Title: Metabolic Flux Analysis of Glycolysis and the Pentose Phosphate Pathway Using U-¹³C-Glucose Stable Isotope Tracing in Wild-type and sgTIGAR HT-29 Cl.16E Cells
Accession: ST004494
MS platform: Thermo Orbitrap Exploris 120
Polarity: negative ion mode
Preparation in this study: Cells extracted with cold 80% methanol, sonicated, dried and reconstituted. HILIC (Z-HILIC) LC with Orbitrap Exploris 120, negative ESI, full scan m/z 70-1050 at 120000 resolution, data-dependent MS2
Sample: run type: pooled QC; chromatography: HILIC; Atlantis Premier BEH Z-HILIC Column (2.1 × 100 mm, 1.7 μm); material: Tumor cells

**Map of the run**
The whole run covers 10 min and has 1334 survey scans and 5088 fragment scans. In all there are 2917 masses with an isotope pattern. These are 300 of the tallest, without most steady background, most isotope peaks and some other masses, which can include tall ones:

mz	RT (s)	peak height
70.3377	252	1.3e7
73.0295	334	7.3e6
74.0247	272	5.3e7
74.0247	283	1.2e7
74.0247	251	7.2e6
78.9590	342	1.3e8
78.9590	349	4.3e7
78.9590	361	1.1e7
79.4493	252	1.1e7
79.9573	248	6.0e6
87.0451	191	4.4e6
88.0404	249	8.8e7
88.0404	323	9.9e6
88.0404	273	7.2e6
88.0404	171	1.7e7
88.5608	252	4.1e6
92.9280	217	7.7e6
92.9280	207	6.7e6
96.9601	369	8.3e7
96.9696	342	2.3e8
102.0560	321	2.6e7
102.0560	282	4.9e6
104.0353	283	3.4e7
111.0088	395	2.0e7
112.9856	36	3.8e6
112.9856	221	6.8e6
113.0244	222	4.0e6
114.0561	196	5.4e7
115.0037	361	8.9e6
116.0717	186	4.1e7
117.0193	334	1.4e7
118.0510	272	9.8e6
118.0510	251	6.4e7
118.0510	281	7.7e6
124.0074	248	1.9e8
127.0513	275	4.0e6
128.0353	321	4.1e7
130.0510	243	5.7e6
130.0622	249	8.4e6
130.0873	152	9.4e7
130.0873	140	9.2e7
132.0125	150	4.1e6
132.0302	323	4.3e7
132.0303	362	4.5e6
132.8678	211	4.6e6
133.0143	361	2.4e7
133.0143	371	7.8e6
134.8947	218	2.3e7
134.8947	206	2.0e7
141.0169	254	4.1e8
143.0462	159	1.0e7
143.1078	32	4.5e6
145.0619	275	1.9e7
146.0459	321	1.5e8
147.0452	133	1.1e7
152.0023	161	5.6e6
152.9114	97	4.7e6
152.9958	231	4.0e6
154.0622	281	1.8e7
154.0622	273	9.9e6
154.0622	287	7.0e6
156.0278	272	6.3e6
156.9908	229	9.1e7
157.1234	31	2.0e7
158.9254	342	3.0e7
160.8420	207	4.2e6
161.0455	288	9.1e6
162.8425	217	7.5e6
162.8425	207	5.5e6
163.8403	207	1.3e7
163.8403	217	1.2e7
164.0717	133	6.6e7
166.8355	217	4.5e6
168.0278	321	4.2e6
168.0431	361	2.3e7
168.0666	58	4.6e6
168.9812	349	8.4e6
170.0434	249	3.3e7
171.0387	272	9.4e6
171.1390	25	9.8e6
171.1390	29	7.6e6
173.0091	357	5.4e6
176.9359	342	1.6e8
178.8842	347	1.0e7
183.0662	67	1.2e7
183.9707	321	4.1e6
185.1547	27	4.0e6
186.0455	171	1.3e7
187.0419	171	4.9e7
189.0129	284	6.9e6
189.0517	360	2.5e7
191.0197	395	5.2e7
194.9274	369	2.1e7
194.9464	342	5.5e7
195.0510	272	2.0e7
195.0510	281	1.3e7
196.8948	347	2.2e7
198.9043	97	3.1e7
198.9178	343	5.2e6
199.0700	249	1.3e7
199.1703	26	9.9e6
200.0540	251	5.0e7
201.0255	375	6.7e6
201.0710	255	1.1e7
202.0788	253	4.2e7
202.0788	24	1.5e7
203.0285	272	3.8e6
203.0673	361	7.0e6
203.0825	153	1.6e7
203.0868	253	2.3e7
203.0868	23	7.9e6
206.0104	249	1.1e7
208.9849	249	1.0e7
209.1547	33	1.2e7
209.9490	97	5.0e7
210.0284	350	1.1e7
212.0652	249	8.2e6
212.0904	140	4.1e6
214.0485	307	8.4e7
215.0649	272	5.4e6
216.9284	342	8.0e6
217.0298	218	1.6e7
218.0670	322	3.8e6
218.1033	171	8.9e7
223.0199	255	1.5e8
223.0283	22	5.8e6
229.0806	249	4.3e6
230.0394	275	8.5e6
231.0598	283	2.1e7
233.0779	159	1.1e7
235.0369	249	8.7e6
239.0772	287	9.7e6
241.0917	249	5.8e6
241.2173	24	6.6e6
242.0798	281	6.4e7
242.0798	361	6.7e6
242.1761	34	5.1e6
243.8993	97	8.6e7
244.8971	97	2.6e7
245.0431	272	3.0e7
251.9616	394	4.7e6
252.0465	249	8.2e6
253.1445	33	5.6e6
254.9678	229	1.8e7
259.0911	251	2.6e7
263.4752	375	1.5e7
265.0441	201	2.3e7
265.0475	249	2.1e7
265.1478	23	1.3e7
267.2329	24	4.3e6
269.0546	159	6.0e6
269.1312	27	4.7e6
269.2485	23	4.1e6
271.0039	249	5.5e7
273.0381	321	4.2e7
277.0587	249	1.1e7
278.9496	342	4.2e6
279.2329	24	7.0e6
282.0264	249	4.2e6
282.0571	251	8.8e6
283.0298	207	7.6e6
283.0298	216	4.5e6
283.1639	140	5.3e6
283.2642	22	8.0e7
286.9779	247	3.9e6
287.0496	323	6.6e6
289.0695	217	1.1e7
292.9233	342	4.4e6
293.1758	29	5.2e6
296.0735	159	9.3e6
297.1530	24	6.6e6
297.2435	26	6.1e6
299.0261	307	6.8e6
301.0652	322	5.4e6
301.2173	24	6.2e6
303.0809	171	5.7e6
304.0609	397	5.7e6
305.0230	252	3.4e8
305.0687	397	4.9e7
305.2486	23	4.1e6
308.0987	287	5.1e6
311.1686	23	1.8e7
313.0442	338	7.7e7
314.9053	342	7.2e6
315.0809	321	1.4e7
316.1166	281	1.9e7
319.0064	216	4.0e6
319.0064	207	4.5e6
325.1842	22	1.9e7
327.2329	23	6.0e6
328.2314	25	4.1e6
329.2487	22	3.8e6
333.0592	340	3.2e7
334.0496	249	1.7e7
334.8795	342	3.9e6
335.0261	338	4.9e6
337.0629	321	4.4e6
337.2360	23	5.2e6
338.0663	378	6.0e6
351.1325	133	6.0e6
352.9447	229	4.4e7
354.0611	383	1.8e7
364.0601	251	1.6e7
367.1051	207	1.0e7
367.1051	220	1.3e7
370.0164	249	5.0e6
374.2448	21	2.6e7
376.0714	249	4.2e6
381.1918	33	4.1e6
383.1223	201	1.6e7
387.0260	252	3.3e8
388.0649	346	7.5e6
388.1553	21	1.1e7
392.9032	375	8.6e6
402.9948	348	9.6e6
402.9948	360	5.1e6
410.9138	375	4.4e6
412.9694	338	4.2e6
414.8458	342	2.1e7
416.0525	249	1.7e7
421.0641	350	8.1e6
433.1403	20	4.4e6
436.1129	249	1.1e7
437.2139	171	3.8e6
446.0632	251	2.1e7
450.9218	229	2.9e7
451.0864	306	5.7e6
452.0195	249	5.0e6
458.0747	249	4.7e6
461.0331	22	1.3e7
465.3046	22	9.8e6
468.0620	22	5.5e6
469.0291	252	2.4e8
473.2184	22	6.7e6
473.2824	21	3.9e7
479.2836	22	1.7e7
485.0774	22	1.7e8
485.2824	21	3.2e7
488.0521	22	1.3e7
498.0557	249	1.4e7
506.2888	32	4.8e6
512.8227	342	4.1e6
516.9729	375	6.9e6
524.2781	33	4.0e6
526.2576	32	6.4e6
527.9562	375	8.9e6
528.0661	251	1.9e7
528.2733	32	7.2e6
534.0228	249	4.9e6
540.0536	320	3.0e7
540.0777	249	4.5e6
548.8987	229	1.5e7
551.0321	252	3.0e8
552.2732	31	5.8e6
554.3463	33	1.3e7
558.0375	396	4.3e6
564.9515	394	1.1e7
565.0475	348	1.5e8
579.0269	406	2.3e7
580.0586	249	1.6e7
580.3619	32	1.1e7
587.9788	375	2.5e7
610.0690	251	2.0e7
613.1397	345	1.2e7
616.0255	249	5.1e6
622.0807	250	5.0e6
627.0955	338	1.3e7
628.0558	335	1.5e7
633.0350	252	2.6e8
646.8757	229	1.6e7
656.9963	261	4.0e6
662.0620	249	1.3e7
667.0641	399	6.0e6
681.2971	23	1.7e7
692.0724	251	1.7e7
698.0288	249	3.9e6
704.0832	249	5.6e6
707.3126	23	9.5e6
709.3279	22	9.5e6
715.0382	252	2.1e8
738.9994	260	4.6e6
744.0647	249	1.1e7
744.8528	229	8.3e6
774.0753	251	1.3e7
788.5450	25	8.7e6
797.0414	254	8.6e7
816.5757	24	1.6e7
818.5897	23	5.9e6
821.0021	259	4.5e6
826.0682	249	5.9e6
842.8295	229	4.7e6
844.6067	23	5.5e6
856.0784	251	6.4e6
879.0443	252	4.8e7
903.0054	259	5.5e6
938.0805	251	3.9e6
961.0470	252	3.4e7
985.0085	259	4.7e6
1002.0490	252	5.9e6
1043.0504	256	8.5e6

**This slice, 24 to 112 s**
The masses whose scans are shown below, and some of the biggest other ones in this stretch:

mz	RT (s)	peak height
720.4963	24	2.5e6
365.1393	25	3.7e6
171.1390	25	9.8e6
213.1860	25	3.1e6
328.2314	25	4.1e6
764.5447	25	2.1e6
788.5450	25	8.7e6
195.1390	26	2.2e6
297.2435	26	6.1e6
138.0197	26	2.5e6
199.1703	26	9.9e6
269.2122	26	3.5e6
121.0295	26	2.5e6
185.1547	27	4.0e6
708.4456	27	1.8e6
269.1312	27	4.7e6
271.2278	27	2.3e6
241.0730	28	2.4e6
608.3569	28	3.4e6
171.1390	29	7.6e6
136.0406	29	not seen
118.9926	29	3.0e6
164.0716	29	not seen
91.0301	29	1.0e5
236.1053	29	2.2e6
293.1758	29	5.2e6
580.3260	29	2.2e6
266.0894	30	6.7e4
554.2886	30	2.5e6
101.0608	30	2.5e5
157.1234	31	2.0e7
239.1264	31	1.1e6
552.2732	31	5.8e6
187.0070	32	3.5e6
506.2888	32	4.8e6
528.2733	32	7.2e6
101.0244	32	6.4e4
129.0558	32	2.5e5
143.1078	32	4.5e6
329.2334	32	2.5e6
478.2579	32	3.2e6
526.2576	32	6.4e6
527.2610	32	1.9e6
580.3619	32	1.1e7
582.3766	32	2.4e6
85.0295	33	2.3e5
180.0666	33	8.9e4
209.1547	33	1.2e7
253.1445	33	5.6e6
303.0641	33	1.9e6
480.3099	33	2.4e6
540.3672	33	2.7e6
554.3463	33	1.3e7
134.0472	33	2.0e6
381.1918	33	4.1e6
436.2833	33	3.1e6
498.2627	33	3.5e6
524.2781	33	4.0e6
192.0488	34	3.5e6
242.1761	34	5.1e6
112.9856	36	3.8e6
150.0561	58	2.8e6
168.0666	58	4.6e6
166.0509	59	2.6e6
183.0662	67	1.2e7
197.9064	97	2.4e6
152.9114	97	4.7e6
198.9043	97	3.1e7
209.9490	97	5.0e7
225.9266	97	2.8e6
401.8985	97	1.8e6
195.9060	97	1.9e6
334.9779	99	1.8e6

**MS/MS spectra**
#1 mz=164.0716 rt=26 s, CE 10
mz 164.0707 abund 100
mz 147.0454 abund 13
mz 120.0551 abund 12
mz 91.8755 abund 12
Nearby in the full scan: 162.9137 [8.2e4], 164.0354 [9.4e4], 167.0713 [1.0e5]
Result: Mass differences fit NH3 to 147.0454. C9H10NO2-; most likely C9H11NO2 as [M-H]-. No structure assigned.

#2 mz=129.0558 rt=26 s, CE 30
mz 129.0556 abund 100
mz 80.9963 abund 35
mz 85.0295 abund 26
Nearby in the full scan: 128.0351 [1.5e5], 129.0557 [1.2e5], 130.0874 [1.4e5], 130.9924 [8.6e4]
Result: The ion is C6H9O3-. This scan alone may not settle the call.

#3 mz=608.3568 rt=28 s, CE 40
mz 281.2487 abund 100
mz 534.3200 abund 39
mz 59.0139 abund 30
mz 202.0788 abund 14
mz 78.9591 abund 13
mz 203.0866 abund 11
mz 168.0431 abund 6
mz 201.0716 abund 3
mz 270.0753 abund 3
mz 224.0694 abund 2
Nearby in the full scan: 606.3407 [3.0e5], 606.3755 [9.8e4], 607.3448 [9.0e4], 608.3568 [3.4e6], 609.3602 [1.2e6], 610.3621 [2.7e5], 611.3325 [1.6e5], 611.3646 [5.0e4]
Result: Ion formula probably C29H55NO10P-. Likely class: Glycerophospholipids.

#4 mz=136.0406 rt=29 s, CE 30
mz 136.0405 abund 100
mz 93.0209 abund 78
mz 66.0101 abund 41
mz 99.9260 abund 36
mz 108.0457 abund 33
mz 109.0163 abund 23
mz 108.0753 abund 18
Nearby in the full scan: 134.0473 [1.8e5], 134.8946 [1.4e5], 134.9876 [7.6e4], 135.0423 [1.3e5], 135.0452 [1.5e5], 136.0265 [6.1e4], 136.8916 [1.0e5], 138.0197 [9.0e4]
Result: Mass differences fit CO to 108.0457. C7H6NO2-; most likely C7H7NO2 as [M-H]-. No structure assigned.

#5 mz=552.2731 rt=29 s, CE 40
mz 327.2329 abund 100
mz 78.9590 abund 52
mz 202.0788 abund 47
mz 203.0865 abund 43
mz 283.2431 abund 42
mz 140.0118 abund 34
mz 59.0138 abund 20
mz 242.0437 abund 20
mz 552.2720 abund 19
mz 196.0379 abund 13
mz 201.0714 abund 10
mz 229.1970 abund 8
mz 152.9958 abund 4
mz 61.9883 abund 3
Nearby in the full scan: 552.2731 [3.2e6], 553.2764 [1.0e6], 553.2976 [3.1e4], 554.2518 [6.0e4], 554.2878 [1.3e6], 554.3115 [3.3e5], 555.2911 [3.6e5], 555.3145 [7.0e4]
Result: By mass alone: 59.0138 C2H3O2-. Candidate ion formulas, none certain: C28H43NO8P- 0.84. Top candidate: [M-H]- of C28H44NO8P.

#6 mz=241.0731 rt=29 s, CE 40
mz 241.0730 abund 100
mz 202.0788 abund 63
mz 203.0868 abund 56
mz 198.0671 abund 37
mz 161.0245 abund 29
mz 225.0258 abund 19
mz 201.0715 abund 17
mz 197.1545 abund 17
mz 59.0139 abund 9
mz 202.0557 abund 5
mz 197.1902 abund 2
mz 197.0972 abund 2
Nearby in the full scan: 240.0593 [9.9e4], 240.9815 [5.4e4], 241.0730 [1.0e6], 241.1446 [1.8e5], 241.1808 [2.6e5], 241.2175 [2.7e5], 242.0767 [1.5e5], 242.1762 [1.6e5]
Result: Mass differences fit HNCO to 198.0671. By mass alone: 59.0139 C2H3O2-.

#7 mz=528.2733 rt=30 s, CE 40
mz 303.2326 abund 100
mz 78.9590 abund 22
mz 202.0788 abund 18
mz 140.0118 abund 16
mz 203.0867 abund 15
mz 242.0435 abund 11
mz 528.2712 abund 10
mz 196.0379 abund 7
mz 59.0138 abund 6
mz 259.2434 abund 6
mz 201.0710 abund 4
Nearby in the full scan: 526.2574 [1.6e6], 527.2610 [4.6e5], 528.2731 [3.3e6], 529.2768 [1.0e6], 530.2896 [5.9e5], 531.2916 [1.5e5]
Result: C26H43NO8P-; most likely C26H44NO8P as [M-H]-. No structure assigned. Likely class: Glycerophospholipids.
Structure candidates for C26H44NO8P [M-H]-, most likely first:
- 0.12 CCCCCC=CCC=CCC=CCC=CCCCC(=O)OC(COC=O)COP(=O)(O)OCCN (in silico)
- 0.06 CCCCCC=CCC=CCC=CCC=CCCCC(=O)OCC(COP(=O)(O)OCCN)OC=O (in silico)
- 0.82 something else

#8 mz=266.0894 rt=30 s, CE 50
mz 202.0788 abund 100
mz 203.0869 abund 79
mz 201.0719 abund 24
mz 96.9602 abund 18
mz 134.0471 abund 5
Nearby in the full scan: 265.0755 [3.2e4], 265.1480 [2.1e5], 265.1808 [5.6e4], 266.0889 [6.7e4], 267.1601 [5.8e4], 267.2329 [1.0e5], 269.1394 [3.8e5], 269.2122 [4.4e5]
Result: Ion formula probably C10H12N5O4-. Much of the strong signal is not assigned to this ion.

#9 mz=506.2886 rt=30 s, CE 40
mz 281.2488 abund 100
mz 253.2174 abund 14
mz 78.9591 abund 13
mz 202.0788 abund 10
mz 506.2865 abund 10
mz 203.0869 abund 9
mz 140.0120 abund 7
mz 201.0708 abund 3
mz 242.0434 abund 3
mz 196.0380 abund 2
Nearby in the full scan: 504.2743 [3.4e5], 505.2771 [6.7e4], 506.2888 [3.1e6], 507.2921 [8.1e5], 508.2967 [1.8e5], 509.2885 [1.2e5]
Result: C24H45NO8P-; most likely C24H46NO8P as [M-H]-. No structure assigned.
Structure candidates for C24H46NO8P [M-H]-, most likely first:
- 0.09 CCCCCCCCC=CCCCCCCCC(=O)OCC(COP(=O)(O)OCCN)OC=O (in silico)
- 0.08 CCCCCCCCC=CCCCCCCCC(=O)OC(COC=O)COP(=O)(O)OCCN (in silico)
- 0.83 something else

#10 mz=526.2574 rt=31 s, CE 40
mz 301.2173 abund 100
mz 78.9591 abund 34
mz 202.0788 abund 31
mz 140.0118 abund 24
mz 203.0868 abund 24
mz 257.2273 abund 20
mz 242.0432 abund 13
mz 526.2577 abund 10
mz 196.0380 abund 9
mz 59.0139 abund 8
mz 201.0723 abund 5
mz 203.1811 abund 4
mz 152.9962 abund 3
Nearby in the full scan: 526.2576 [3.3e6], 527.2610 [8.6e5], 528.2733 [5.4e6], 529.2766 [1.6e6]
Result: C26H41NO8P-; most likely C26H42NO8P as [M-H]-. No structure assigned.
Structure candidates for C26H42NO8P [M-H]-, most likely first:
- 0.09 CCC=CCC=CCC=CCC=CCC=CCCCC(=O)OC(COC=O)COP(=O)(O)OCCN (in silico)
- 0.07 CCC=CCC=CCC=CCC=CCC=CCCCC(=O)OCC(COP(=O)(O)OCCN)OC=O (in silico)
- 0.84 something else

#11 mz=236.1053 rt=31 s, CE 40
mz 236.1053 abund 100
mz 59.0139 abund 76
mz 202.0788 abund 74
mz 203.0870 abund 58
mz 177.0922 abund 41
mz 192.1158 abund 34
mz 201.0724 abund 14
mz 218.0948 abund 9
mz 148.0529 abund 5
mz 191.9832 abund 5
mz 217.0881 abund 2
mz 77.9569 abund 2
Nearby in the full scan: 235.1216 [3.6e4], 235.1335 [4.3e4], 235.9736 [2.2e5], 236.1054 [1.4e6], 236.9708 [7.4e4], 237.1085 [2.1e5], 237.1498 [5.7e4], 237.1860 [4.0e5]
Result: Mass differences fit H2O to 218.0948, CO2 to 192.1158. By mass alone: 59.0139 C2H3O2-.

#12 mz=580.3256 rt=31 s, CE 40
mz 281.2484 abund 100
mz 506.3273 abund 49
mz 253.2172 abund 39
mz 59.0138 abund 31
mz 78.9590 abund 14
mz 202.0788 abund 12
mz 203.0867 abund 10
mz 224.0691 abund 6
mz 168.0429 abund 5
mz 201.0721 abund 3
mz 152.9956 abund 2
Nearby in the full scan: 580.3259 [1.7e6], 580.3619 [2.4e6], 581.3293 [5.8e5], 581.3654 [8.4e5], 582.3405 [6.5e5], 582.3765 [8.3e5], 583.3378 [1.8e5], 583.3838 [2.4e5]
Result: C27H51NO10P-; most likely C26H50NO8P as [M+HCOO]-. No structure assigned. Likely class: Glycerophospholipids. This scan alone may not settle the call. The spectrum may be mixed.

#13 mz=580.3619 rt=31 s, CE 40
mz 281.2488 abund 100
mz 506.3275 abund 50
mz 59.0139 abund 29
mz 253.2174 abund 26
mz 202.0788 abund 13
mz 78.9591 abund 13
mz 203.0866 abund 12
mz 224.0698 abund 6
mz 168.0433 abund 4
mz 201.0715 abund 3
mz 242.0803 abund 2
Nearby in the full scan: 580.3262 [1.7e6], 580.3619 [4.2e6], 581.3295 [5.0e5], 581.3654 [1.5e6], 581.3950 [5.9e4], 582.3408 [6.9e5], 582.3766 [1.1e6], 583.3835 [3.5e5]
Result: Tentatively the lipid LPC 18:1 (C26H52NO7P, [M+CH3COO]-).

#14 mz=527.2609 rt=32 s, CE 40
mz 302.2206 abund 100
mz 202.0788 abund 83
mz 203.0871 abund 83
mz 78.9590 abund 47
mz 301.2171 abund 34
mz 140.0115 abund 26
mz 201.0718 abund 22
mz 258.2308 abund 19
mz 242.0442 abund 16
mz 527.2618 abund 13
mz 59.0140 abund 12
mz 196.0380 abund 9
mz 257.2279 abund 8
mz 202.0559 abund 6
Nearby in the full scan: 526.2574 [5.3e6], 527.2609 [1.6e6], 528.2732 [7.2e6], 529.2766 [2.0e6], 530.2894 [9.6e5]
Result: C26H41NO8P-; most likely C26H42NO8P as [M-H]-. No structure assigned. The selected precursor is its M+1 isotope peak.

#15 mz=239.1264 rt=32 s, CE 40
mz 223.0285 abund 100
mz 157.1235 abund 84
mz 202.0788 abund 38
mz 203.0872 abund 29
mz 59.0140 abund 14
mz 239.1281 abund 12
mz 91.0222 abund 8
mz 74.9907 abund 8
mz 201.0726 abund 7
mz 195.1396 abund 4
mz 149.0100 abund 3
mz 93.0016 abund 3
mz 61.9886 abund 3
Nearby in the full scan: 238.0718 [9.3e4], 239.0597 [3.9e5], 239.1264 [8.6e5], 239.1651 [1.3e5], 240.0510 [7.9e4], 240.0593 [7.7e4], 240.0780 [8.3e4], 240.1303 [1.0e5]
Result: The ion is C11H20NaO4-. Another ion of the same compound would help confirm this. Much of the strong signal is not assigned to this ion.

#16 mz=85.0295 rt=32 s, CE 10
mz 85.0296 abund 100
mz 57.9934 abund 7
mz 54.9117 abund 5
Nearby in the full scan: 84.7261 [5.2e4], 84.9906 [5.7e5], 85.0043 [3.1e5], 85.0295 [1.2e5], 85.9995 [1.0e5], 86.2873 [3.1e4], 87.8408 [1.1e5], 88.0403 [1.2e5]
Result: Ion formula probably C4H5O2-. Possibly formed in the source. The spectrum may be mixed.

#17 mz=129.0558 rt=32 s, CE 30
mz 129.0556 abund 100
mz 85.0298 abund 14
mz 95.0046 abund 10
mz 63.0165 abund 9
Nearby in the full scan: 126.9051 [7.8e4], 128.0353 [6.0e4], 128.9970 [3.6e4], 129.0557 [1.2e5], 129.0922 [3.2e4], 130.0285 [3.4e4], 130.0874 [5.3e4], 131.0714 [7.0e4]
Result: C6H9O3-; most likely C6H10O3 as [M-H]-. No structure assigned.

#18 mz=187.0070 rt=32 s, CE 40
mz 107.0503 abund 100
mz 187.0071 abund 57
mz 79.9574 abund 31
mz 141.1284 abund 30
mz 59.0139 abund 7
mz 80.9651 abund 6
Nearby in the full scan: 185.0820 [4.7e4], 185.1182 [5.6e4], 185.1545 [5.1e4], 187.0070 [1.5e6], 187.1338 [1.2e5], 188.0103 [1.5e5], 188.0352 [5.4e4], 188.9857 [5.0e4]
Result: Mass differences fit SO3 to 107.0503. Likely p-Cresol sulfate, Cc1ccc(OS(=O)(=O)O)cc1 (C7H8O4S, [M-H]-). Likely class: Organic sulfuric acids and derivatives.
Structure candidates for C7H8O4S [M-H]-, most likely first:
- 0.72 p-Cresol sulfate, Cc1ccc(OS(=O)(=O)O)cc1
- 0.05 o-cresol sulfate, Cc1ccccc1OS(=O)(=O)O
- 0.23 something else

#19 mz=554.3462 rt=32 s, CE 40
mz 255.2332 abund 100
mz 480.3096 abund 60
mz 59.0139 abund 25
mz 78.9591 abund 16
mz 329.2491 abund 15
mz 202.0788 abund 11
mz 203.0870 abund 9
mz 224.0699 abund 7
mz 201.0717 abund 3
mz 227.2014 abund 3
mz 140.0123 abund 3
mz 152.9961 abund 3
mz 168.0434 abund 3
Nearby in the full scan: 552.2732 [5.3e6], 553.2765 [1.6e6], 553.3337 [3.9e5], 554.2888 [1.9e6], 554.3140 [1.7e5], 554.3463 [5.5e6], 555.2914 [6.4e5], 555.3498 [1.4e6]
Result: The ion is C26H53NO9P-.

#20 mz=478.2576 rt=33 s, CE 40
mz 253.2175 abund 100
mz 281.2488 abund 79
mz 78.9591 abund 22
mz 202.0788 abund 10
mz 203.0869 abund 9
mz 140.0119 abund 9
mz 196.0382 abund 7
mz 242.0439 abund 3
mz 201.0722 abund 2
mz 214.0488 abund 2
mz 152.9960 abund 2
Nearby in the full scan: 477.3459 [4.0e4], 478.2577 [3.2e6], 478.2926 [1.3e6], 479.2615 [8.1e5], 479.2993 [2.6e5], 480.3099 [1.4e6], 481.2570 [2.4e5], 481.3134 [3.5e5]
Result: C22H41NO8P-; most likely C22H42NO8P as [M-H]-. No structure assigned.
Structure candidates for C22H42NO8P [M-H]-, most likely first:
- 0.09 CCCCCCC=CCCCCCCCC(=O)OCC(COP(=O)(O)OCCN)OC=O (in silico)
- 0.06 CCCCCCC=CCCCCCCCC(=O)OC(COC=O)COP(=O)(O)OCCN (in silico)
- 0.85 something else

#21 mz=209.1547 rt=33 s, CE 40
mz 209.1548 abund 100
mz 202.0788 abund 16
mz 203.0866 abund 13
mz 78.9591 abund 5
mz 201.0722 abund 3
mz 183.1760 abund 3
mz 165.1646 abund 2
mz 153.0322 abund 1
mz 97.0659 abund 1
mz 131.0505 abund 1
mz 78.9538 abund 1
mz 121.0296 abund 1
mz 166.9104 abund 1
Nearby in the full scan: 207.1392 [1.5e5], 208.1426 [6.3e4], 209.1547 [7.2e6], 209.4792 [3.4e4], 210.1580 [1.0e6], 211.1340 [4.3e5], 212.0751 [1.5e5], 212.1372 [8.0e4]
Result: Mass differences fit CO2 to 165.1646. The ion is C13H21O2-. Possibly formed in the source.

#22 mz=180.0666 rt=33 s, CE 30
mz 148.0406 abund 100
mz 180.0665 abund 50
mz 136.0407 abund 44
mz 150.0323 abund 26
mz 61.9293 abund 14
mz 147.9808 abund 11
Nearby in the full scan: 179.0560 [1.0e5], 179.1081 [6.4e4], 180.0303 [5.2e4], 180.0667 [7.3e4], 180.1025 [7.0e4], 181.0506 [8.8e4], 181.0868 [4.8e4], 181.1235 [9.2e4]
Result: C9H10NO3-; most likely C9H11NO3 as [M-H]-. No structure assigned.

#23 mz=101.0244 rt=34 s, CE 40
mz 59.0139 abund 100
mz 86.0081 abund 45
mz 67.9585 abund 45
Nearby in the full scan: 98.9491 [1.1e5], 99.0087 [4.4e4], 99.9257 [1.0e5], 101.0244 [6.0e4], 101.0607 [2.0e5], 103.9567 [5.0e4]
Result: The ion is C4H5O3-.

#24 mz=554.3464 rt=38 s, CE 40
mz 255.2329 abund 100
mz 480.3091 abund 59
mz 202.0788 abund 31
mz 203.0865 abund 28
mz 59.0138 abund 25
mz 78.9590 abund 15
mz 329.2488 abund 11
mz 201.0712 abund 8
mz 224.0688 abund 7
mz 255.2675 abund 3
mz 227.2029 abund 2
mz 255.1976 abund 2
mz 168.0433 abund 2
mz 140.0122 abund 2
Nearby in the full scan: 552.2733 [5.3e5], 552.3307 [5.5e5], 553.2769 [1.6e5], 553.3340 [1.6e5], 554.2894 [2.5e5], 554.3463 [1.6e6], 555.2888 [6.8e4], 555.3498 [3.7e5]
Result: The ion is C26H53NO9P-.

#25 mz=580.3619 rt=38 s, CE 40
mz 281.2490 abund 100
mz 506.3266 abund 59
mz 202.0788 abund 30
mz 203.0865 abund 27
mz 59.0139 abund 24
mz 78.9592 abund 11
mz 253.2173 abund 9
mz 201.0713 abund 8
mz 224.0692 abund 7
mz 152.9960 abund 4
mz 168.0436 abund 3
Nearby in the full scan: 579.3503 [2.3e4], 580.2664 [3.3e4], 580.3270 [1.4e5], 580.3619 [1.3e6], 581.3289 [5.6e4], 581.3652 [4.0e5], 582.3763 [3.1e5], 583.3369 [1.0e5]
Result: Tentatively the lipid LPC 18:1 (C26H52NO7P, [M+CH3COO]-).

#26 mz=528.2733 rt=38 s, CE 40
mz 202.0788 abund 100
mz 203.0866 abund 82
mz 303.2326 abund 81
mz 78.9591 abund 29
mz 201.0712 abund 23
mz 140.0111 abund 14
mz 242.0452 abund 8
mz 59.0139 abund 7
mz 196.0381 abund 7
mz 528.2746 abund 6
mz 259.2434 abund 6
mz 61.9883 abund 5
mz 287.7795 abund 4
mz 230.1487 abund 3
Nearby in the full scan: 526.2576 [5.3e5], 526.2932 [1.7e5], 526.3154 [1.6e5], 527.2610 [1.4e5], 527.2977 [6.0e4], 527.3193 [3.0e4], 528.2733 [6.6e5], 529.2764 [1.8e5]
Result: Ion formula probably C26H43NO8P-.
Structure candidates for C26H44NO8P [M-H]-, most likely first:
- 0.13 CCCCCC=CCC=CCC=CCC=CCCCC(=O)OC(COC=O)COP(=O)(O)OCCN (in silico)
- 0.03 CCCCCC=CCC=CCC=CCC=CCCCC(=O)OCC(COP(=O)(O)OCCN)OC=O (in silico)
- 0.84 something else

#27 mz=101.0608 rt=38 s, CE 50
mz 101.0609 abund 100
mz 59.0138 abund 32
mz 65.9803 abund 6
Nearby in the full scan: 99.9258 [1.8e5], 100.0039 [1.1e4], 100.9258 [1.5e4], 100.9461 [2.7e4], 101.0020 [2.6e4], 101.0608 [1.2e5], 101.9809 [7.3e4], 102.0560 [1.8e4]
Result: Mass differences fit C3H6 to 59.0138. C5H9O2-; most likely C5H10O2 as [M-H]-. No structure assigned. This scan alone may not settle the call.

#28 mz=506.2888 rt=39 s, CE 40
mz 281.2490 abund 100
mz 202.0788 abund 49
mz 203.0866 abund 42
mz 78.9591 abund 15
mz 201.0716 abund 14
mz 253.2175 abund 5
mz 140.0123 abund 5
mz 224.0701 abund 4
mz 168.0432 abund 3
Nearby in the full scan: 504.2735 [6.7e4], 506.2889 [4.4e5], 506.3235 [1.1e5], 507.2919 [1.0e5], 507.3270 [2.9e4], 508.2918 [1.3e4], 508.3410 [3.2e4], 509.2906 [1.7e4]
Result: C24H45NO8P-; most likely C24H46NO8P as [M-H]-. No structure assigned. Likely class: Glycerophospholipids.
Structure candidates for C24H46NO8P [M-H]-, most likely first:
- 0.09 CCCCCCCCC=CCCCCCCCC(=O)OCC(COP(=O)(O)OCCN)OC=O (in silico)
- 0.08 CCCCCCCCC=CCCCCCCCC(=O)OC(COC=O)COP(=O)(O)OCCN (in silico)
- 0.83 something else

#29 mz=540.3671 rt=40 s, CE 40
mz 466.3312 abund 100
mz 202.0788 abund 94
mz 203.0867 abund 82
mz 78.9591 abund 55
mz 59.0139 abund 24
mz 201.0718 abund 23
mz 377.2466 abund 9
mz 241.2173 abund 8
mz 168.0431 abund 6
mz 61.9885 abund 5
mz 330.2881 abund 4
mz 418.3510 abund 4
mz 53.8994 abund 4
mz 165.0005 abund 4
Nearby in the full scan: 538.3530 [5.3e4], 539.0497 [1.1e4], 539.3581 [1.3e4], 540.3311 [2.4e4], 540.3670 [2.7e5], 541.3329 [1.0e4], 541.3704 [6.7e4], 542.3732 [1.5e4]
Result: The ion is best explained as C26H55NO8P-.

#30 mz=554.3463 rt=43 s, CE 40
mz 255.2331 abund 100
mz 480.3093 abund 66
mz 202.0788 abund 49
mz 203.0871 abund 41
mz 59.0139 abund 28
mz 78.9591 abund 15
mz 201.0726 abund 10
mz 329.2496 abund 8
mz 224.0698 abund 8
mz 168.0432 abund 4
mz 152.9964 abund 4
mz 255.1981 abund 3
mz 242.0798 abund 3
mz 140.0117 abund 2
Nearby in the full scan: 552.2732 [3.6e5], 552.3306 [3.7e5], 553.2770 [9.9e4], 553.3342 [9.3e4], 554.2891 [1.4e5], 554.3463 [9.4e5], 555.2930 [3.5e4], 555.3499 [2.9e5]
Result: The ion is C26H53NO9P-.

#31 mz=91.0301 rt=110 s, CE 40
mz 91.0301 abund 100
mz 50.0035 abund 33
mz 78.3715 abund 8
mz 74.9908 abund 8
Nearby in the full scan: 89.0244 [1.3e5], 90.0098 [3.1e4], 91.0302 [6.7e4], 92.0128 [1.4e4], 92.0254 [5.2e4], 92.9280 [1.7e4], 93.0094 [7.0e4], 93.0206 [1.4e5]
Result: C5H3N2-; most likely C5H4N2 as [M-H]-. No structure assigned. This scan alone may not settle the call.
Structure candidates for C5H4N2 [M-H]-, most likely first:
- 0.34 Pyrrole-2-carbonitrile, N#Cc1ccc[nH]1
- 0.07 1H-pyrrole-3-carbonitrile, N#Cc1cc[nH]c1
- 0.03 pent-2-enedinitrile, N#CC=CCC#N
- 0.56 something else

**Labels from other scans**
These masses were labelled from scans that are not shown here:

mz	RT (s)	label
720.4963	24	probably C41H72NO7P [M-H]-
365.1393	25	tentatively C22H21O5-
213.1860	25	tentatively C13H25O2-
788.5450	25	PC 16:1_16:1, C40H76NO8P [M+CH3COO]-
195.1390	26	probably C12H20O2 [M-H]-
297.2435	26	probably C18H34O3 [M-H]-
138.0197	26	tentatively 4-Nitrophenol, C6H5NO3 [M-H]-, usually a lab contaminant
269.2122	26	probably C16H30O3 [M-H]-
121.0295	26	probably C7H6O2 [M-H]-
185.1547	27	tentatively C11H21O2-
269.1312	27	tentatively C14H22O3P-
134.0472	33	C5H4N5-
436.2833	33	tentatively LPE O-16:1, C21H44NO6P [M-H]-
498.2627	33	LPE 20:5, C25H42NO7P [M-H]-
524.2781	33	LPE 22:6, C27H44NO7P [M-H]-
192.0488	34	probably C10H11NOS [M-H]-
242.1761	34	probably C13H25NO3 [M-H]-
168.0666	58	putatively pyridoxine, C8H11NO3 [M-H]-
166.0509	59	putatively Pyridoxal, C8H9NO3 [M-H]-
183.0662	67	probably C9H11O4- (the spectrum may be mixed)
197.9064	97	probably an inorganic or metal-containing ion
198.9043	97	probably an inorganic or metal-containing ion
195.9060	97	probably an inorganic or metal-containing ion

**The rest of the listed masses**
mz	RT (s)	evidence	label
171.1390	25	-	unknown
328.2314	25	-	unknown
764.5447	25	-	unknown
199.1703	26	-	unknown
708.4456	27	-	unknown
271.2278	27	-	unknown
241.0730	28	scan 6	unknown
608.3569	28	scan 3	tentatively C29H55NO10P-
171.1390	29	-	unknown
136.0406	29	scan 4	probably C7H7NO2 [M-H]- (not in the survey scan, so doubtful)
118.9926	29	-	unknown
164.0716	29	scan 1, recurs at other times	probably C9H11NO2 [M-H]- (not in the survey scan, so doubtful) (perhaps background, or a peak's tail)
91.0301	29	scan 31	probably C5H4N2 [M-H]-
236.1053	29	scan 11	unknown
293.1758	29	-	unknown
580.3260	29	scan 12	probably C26H50NO8P [M+HCOO]- (the spectrum may be mixed)
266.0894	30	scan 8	tentatively C10H12N5O4- (the spectrum may be mixed)
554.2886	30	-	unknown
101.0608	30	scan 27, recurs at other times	probably C5H10O2 [M-H]- (perhaps background, or a peak's tail)
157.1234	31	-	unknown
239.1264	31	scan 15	probably C11H20NaO4- (the spectrum may be mixed)
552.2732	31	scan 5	unknown
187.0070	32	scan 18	likely p-Cresol sulfate, C7H8O4S [M-H]-
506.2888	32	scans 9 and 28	probably C24H46NO8P [M-H]-
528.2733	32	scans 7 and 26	probably C26H44NO8P [M-H]-
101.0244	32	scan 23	C4H5O3-
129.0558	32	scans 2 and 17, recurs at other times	probably C6H10O3 [M-H]- (perhaps background, or a peak's tail)
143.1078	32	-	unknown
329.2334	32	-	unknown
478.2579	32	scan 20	probably C22H42NO8P [M-H]-
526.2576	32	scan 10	probably C26H42NO8P [M-H]-
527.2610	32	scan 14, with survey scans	probably an isotope peak of 526.2576
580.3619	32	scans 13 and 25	tentatively LPC 18:1, C26H52NO7P [M+CH3COO]-
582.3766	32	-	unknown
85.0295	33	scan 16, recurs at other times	tentatively C4H5O2- (the spectrum may be mixed) (perhaps background, or a peak's tail)
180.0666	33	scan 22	probably C9H11NO3 [M-H]-
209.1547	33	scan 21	probably C13H21O2-
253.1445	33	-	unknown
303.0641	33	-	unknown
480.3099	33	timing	probably an in-source fragment of the molecule that gives 554.3463 (C26H53NO9P-)
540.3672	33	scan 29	C26H55NO8P-
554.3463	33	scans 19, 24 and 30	C26H53NO9P-
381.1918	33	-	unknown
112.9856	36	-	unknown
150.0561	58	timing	probably [M-H-H2O]- of the molecule that gives 168.0666 (putatively pyridoxine)
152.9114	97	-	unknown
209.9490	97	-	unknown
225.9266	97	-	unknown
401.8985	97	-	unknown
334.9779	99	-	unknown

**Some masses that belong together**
- At 58 s, 2 masses probably come from one molecule, putatively pyridoxine (C8H11NO3): 168.0666 [M-H]- and 150.0561 [M-H-H2O]-.